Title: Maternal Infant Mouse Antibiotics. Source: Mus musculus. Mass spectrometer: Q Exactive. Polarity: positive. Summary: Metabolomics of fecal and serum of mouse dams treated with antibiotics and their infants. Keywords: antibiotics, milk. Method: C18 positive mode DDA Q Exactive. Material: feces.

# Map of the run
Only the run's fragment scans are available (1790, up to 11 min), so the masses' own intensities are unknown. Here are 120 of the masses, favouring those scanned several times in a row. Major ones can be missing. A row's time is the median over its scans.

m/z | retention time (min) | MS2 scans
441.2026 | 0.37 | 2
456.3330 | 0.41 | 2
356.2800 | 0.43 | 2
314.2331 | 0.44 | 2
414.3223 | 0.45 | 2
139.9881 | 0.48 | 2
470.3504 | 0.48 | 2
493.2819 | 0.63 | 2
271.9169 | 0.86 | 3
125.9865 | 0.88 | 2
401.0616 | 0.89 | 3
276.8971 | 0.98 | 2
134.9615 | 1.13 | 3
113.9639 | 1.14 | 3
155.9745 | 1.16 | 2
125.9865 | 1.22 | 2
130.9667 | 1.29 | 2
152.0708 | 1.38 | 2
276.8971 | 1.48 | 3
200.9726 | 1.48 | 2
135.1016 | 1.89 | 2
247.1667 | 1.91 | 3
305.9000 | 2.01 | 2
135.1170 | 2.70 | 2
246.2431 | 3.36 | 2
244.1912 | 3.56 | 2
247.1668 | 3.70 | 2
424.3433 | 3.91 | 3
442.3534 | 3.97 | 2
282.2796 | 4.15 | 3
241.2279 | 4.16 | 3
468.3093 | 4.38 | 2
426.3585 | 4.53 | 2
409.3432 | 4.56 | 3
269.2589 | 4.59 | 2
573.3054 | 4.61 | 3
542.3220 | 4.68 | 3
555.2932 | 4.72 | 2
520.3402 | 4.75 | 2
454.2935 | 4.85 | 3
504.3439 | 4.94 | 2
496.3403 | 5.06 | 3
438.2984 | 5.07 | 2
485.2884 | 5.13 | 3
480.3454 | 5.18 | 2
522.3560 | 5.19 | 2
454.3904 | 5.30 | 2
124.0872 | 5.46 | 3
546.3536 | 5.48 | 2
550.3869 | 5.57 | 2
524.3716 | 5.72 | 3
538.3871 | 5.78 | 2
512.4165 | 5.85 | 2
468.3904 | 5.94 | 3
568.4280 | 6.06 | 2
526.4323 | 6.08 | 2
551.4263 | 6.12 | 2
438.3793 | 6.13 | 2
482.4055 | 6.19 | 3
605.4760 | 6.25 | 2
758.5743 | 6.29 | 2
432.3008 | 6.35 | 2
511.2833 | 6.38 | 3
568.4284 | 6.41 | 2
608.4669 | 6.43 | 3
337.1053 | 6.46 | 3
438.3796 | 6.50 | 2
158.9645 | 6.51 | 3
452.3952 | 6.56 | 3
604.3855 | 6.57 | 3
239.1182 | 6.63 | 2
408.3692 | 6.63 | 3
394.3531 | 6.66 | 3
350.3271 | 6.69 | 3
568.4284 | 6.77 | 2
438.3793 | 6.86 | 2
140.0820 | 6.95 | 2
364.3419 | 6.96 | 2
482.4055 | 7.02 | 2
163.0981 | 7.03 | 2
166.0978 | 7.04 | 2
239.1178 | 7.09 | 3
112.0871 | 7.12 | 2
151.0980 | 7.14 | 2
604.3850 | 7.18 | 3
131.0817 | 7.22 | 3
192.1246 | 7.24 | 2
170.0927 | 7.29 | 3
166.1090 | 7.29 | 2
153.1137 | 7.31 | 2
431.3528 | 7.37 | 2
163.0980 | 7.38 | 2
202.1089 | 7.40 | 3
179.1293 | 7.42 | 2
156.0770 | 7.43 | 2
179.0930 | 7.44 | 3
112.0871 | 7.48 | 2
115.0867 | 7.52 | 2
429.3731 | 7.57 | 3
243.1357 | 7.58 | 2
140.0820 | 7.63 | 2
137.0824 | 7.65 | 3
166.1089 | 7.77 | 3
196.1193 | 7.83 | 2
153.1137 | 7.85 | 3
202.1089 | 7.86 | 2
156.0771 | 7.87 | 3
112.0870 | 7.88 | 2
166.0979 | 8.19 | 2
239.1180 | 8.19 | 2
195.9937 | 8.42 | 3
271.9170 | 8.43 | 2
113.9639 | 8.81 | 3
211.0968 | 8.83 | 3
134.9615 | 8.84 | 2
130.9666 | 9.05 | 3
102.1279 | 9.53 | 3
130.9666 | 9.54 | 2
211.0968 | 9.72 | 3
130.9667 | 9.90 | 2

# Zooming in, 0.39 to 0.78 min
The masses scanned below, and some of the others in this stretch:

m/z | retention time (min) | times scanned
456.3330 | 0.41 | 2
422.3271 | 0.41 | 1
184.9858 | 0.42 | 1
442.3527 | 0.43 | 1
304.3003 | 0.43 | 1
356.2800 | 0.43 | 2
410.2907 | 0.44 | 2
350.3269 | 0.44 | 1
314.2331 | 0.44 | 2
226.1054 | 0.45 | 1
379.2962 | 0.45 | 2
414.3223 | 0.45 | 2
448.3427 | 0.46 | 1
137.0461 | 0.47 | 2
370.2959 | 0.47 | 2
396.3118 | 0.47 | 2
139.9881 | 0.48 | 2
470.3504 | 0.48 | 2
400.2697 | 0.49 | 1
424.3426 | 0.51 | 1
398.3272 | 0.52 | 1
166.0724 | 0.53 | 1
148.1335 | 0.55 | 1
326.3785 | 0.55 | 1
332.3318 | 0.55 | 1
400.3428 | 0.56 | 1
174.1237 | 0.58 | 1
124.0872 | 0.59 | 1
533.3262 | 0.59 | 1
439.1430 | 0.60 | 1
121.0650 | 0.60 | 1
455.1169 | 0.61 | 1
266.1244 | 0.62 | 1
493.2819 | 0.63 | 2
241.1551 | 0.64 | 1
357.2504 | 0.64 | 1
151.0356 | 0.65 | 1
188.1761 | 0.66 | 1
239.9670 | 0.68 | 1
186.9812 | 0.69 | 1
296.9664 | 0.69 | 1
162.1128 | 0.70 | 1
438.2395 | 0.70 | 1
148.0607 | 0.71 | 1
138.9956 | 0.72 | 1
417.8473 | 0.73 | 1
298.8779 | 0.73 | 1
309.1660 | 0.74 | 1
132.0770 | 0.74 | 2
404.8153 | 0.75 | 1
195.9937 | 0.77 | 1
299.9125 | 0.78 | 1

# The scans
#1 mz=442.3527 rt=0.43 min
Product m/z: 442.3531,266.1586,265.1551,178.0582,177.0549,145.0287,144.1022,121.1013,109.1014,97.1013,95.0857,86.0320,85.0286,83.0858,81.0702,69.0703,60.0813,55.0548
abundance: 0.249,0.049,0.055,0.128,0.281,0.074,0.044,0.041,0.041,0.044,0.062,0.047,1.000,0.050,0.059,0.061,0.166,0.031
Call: [M+H]+ of CAR 18:1;O, C25H47NO5 (rule-based lipid annotation).
Peak formulas, by exact mass: 60.0813: C3H10N+; 69.0703: C5H9+; 81.0702: C6H9+; 83.0858: C6H11+; 85.0286: C4H5O2+; 95.0857: C7H11+; 97.1013: C7H13+; 109.1014: C8H13+; 121.1013: C9H13+; 144.1022: C7H14NO2+; 145.0287: C9H5O2+; 177.0549: C10H9O3+; 442.3531: C25H48NO5+ (precursor)

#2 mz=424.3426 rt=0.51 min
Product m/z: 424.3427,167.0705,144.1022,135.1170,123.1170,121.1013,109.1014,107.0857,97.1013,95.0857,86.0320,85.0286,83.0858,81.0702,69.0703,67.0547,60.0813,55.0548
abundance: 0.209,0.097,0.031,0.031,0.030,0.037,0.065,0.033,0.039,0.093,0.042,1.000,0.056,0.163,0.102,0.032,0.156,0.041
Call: Comes out with scan 1, and the two masses fit one molecule, C25H47NO5, as [M+H]+ there and [M+H-H2O]+ here. The ion is then C25H46NO4+.
Peak formulas, by exact mass: 55.0548: C4H7+; 60.0813: C3H10N+; 69.0703: C5H9+; 81.0702: C6H9+; 83.0858: C6H11+; 85.0286: C4H5O2+; 95.0857: C7H11+; 109.1014: C8H13+; 167.0705: C9H11O3+; 424.3427: C25H46NO4+ (precursor)

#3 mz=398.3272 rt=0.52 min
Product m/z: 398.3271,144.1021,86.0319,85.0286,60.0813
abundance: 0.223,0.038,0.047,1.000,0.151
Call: acylcarnitine; CAR 16:1; C23H43NO4; [M+H]+. The chain is known only by its carbons and double bonds.
Peak formulas, by exact mass: 60.0813: C3H10N+; 85.0286: C4H5O2+; 398.3271: C23H44NO4+ (precursor)

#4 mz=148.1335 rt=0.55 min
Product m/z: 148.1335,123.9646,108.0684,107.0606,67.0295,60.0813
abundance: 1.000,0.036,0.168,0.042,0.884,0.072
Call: Small ions: 60.0813 C3H10N+.

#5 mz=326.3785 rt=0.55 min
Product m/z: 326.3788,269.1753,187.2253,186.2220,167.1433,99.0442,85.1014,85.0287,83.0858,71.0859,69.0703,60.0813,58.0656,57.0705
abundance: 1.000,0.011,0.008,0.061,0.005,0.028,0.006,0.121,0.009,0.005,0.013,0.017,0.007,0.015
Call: Best ion formula, uncertain: C22H48N+.

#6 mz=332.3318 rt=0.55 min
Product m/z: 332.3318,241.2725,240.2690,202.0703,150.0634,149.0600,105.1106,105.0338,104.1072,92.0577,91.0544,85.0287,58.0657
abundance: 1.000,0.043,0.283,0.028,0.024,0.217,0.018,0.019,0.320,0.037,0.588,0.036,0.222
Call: [M]+ of C23H42N; a weak lead is Benzyl-dimethyl-tetradecylammonium, CCCCCCCCCCCCCC[N+](C)(C)Cc1ccccc1 or something close to it. The call may need more than this one scan. (p = 0.56).
Peak formulas, by exact mass: 58.0657: C3H8N+; 91.0544: C7H7+; 240.2690: C16H34N+ (C7H8 lost); 332.3318: C23H42N+ (precursor)

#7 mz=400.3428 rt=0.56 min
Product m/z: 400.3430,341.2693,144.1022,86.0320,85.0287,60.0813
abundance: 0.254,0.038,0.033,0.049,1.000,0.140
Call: Ion formula C23H46NO4+; adduct and structure open. (p = 1.00). Likely class: Fatty Acyls.
Peak formulas, by exact mass: 60.0813: C3H10N+; 85.0287: C4H5O2+; 400.3430: C23H46NO4+ (precursor)

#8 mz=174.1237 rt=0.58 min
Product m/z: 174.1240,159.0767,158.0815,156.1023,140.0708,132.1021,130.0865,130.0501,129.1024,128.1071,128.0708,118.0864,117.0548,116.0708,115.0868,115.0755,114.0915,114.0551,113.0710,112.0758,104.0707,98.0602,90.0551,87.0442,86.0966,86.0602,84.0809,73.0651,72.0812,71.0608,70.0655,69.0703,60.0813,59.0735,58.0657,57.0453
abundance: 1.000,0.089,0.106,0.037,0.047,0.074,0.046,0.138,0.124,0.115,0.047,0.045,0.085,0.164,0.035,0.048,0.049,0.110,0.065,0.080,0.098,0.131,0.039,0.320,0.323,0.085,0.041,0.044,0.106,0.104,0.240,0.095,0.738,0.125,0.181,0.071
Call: Ion formula C7H16N3O2+; adduct and structure open. (p = 0.94).
Structure candidates for C7H16N3O2 [M]+, most likely first: C[N+](C)(C)CC(=O)NCC(N)=O (in silico): 0.12; C[N+](C)=C(N)NCCCC(=O)O (in silico): 0.03; something else: 0.85
Peak formulas, by exact mass: 57.0453: C2H5N2+; 58.0657: C3H8N+; 60.0813: C3H10N+; 69.0703: C5H9+; 70.0655: C4H8N+; 71.0608: C3H7N2+; 72.0812: C4H10N+; 73.0651: C4H9O+; 84.0809: C5H10N+ (C2H6N2O2 lost); 86.0602: C4H8NO+ (C3H8N2O lost); 86.0966: C5H12N+ (C2H4N2O2 lost); 87.0442: C4H7O2+ (C3H9N3 lost); 90.0551: C3H8NO2+ (C4H8N2 lost); 98.0602: C5H8NO+ (C2H8N2O lost); 104.0707: C4H10NO2+ (C3H6N2 lost); 112.0758: C6H10NO+ (CH6N2O lost); 113.0710: C5H9N2O+ (C2H7NO lost); 114.0551: C5H8NO2+ (C2H8N2 lost); 114.0915: C6H12NO+ (CH4N2O lost); 115.0755: C6H11O2+ (CH5N3 lost); 115.0868: C5H11N2O+ (C2H5NO lost); 116.0708: C5H10NO2+ (C2H6N2 lost); 118.0864: C5H12NO2+ (C2H4N2 lost); 128.0708: C6H10NO2+ (CH6N2 lost); 129.1024: C6H13N2O+ (CH3NO lost); 130.0865: C6H12NO2+ (CH4N2 lost); 132.1021: C6H14NO2+ (CH2N2 lost); 174.1240: C7H16N3O2+ (precursor)

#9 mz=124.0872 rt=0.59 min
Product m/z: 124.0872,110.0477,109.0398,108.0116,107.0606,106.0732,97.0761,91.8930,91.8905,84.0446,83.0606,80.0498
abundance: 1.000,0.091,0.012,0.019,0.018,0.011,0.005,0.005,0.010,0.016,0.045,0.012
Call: Best ion formula, uncertain: C6H10N3+.

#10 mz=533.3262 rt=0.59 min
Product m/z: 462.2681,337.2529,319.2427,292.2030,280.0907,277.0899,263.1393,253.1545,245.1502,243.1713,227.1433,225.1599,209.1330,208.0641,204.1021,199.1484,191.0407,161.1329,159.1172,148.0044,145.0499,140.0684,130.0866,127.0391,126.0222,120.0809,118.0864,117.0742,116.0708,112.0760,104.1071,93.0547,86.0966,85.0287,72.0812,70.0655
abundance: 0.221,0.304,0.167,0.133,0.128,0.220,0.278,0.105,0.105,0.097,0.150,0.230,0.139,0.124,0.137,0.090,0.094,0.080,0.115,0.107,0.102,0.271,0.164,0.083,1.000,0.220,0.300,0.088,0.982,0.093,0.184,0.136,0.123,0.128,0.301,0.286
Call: Likely formula C26H45NO7S ([M+NH4]+, ion C26H49N2O7S+). (p = 0.94). Likely class: Steroids and steroid derivatives.
Structure candidates for C26H45NO7S [M+NH4]+, most likely first: CC(CCC(=O)NCCS(=O)(=O)O)C1CCC2C3(O)CCC4CC(O)CCC4(C)C3CC(O)C12C: 0.18; taurohyocholic acid, CC(CCC(=O)NCCS(=O)(=O)O)C1CCC2C3C(O)C(O)C4CC(O)CCC4(C)C3CCC12C: 0.09; Taurocholic acid, CC(CCC(=O)NCCS(=O)(=O)O)C1CCC2C3C(O)CC4CC(O)CCC4(C)C3CC(O)C12C: 0.08; CC(CCC(=O)NCCS(=O)(=O)O)C1CCC2C3CC(O)C4CC(O)CCC4(C)C3CC(O)C12C: 0.05; CC(CCC(=O)NCCS(=O)(=O)O)C1CCC2(O)C3C(O)CC4CC(O)CCC4(C)C3CCC12C: 0.04; something else: 0.56
Peak formulas, by exact mass: 70.0655: C4H8N+; 72.0812: C4H10N+; 85.0287: C4H5O2+; 86.0966: C5H12N+; 93.0547: C3H9O3+; 104.1071: C5H14NO+; 112.0760: C6H10NO+; 116.0708: C5H10NO2+; 118.0864: C5H12NO2+; 120.0809: C8H10N+; 126.0222: C2H8NO3S+; 127.0391: C6H7O3+; 130.0866: C6H12NO2+; 145.0499: C6H9O4+; 159.1172: C12H15+; 161.1329: C12H17+; 199.1484: C15H19+; 204.1021: C12H14NO2+; 208.0641: C7H14NO4S+; 225.1599: C12H21N2O2+; 227.1433: C16H19O+; 243.1713: C12H23N2O3+; 245.1502: C11H21N2O4+; 253.1545: C13H21N2O3+; 263.1393: C14H19N2O3+; 277.0899: C15H17O3S+; 292.2030: C18H28O3+•; 462.2681: C26H40NO4S+

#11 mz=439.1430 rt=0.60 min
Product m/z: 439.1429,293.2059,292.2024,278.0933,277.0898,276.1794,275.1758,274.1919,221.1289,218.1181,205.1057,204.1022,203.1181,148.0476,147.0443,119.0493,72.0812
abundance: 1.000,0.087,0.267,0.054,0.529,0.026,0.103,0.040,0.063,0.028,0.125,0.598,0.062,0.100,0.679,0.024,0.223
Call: Best ion formula, uncertain: C15H28NaO13+. The call may need more than this one scan.

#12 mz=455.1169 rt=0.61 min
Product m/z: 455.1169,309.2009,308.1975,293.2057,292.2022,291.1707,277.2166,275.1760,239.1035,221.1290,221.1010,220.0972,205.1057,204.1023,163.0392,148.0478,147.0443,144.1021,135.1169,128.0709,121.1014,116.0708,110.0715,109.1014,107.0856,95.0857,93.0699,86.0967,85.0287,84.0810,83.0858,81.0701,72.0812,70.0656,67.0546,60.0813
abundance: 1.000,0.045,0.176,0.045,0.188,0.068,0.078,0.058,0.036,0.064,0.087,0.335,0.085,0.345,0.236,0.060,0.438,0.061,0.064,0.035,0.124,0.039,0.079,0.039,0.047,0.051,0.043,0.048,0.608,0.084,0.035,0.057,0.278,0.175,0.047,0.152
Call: Small ions: 144.1021 C7H14NO2+, 135.1169 C10H15+, 128.0709 C6H10NO2+, 121.1014 C9H13+, 116.0708 C5H10NO2+, 110.0715 C5H8N3+, 109.1014 C8H13+, 107.0856 C8H11+, 95.0857 C7H11+, 93.0699 C7H9+, 86.0967 C5H12N+, 85.0287 C4H5O2+, 84.0810 C5H10N+, 83.0858 C6H11+, 81.0701 C6H9+, 72.0812 C4H10N+, 70.0656 C4H8N+, 67.0546 C5H7+, 60.0813 C3H10N+.

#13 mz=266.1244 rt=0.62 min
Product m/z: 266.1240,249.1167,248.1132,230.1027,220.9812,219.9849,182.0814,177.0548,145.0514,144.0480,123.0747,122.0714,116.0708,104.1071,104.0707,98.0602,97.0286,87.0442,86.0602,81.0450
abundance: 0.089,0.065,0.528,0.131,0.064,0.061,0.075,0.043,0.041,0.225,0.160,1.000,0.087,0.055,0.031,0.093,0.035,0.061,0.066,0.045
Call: Ion formula C10H20NO7+; adduct and structure open.

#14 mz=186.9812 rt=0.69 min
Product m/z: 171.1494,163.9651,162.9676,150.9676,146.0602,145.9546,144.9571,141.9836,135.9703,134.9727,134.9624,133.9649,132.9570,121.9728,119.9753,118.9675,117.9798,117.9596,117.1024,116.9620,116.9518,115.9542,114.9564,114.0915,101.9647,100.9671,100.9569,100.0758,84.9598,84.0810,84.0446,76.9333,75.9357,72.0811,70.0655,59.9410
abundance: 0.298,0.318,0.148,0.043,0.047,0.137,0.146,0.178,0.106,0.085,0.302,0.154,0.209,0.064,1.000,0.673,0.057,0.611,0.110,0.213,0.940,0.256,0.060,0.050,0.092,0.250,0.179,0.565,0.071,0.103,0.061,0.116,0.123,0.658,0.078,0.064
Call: Likely inorganic or metal-containing ion. (p = 0.80)

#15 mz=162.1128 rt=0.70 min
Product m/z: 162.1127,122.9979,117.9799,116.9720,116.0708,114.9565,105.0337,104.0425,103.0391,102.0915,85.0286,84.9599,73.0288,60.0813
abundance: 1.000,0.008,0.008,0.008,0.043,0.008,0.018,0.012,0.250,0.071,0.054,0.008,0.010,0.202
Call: Ion formula C7H16NO3+; adduct and structure open. (p = 1.00).
Peak formulas, by exact mass: 60.0813: C3H10N+; 73.0288: C3H5O2+ (C4H11NO lost); 85.0286: C4H5O2+; 102.0915: C5H12NO+ (C2H4O2 lost); 103.0391: C4H7O3+ (C3H9N lost); 116.0708: C5H10NO2+ (C2H6O lost); 162.1127: C7H16NO3+ (precursor)

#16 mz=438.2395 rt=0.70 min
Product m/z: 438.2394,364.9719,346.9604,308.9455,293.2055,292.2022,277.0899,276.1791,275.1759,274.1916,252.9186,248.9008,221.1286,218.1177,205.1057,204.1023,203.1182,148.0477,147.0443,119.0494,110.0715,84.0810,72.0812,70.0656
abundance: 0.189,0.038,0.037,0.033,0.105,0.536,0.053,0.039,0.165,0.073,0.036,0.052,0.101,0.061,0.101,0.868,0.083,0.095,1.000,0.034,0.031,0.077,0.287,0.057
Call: Level 3: C25H31N3O4 | [M+H]+ | Dicoumaroyl Spermidine or isomer | O=C(C=Cc1ccc(O)cc1)NCCCCNCCCNC(=O)C=Cc1ccc(O)cc1. Class: Benzenoids / Benzene and substituted derivatives.
Peak formulas, by exact mass: 72.0812: C4H10N+; 119.0494: C8H7O+; 147.0443: C9H7O2+; 203.1182: C12H15N2O+; 204.1023: C12H14NO2+; 221.1286: C12H17N2O2+; 274.1916: C16H24N3O+; 275.1759: C16H23N2O2+; 292.2022: C16H26N3O2+; 438.2394: C25H32N3O4+ (precursor)

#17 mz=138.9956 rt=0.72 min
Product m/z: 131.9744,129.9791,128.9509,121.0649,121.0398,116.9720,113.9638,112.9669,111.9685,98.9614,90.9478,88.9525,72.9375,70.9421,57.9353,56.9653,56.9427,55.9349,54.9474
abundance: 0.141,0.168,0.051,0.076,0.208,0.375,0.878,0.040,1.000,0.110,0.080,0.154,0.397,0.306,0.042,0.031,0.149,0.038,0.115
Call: Likely inorganic or metal-containing ion. (p = 0.80)

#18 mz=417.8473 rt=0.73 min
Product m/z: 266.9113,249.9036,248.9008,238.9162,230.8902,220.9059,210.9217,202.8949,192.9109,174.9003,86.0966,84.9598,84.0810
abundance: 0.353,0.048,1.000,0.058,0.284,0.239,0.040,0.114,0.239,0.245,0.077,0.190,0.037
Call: Likely inorganic or metal-containing ion. (p = 0.80)

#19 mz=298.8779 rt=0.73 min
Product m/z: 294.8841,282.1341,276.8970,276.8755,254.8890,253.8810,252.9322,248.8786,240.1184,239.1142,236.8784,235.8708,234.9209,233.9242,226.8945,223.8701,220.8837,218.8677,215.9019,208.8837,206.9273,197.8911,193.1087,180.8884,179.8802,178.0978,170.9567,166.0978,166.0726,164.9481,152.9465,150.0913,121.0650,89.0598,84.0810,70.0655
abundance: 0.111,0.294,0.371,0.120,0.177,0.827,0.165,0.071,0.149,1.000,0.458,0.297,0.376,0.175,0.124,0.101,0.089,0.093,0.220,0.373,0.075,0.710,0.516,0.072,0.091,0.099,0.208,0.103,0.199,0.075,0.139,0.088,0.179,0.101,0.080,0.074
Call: Likely inorganic or metal-containing ion. (p = 0.65)

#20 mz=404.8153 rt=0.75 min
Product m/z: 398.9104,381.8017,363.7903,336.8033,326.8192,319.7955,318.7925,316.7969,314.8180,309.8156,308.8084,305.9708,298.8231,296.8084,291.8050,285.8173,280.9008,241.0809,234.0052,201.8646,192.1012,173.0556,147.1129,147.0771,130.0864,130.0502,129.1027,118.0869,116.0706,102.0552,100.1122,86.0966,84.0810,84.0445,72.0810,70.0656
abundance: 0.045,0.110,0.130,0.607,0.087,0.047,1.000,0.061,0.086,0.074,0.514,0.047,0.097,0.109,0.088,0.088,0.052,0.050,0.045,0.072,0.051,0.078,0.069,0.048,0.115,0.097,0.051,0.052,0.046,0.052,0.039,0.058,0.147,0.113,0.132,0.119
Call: Likely inorganic or metal-containing ion. (p = 0.80)

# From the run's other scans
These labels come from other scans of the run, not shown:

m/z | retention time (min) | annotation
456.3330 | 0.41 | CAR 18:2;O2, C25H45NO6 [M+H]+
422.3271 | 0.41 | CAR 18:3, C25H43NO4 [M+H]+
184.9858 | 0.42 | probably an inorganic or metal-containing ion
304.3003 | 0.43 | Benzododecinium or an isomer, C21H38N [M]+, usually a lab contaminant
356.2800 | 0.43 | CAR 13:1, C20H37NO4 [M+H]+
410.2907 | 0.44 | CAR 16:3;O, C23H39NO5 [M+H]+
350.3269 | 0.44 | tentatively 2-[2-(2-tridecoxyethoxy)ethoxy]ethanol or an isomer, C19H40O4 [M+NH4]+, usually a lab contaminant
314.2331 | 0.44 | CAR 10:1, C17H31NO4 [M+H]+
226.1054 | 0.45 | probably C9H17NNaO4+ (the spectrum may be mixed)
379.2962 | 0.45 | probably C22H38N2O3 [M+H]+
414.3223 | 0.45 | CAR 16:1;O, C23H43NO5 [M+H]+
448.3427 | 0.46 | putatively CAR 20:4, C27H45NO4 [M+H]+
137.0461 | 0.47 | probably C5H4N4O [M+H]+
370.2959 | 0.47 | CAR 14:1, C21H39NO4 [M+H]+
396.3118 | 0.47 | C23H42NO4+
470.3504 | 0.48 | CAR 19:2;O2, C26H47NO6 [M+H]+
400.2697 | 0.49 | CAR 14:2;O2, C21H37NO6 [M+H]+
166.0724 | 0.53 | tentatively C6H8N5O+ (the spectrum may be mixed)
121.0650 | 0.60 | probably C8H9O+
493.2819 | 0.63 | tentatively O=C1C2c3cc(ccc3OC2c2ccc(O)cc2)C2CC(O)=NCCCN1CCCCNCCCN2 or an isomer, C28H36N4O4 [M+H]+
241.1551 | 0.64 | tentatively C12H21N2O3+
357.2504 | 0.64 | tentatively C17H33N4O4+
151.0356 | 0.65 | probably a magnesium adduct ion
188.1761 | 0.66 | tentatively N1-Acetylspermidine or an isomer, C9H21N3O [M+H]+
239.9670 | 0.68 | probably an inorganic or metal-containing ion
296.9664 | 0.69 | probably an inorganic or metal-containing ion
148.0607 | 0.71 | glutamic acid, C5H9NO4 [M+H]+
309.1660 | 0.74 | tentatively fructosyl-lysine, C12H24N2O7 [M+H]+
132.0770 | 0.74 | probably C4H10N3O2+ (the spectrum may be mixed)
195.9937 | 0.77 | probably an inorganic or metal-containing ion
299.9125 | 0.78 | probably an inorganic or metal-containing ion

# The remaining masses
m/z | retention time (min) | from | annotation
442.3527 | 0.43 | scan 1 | CAR 18:1;O, C25H47NO5 [M+H]+
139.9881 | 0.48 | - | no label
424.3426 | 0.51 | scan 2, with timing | probably [M+H-H2O]+ of the molecule that gives 442.3527 (CAR 18:1;O)
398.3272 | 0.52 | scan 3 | CAR 16:1, C23H43NO4 [M+H]+
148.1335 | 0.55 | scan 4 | no label
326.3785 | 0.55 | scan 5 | tentatively C22H48N+
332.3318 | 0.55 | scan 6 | tentatively Benzyl-dimethyl-tetradecylammonium or an isomer, C23H42N [M]+, usually a lab contaminant
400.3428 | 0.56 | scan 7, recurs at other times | C23H46NO4+ (perhaps background, or a peak's tail)
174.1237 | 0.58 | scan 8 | C7H16N3O2+
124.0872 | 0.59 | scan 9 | tentatively C6H10N3+
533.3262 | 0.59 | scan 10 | probably C26H45NO7S [M+NH4]+
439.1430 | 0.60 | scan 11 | tentatively C15H28NaO13+
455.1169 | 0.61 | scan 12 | no label
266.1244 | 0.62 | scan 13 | probably C10H20NO7+
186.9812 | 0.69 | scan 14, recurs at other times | probably an inorganic or metal-containing ion (perhaps background, or a peak's tail)
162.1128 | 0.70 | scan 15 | C7H16NO3+
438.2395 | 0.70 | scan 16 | tentatively Dicoumaroyl Spermidine or an isomer, C25H31N3O4 [M+H]+
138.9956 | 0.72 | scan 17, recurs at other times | probably an inorganic or metal-containing ion (perhaps background, or a peak's tail)
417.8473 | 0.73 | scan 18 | probably an inorganic or metal-containing ion
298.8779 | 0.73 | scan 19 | probably an inorganic or metal-containing ion
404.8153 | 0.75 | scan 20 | probably an inorganic or metal-containing ion

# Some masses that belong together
- At 0.43 min, 2 masses probably come from one molecule, CAR 18:1;O (C25H47NO5): 442.3527 [M+H]+ and 424.3426 [M+H-H2O]+.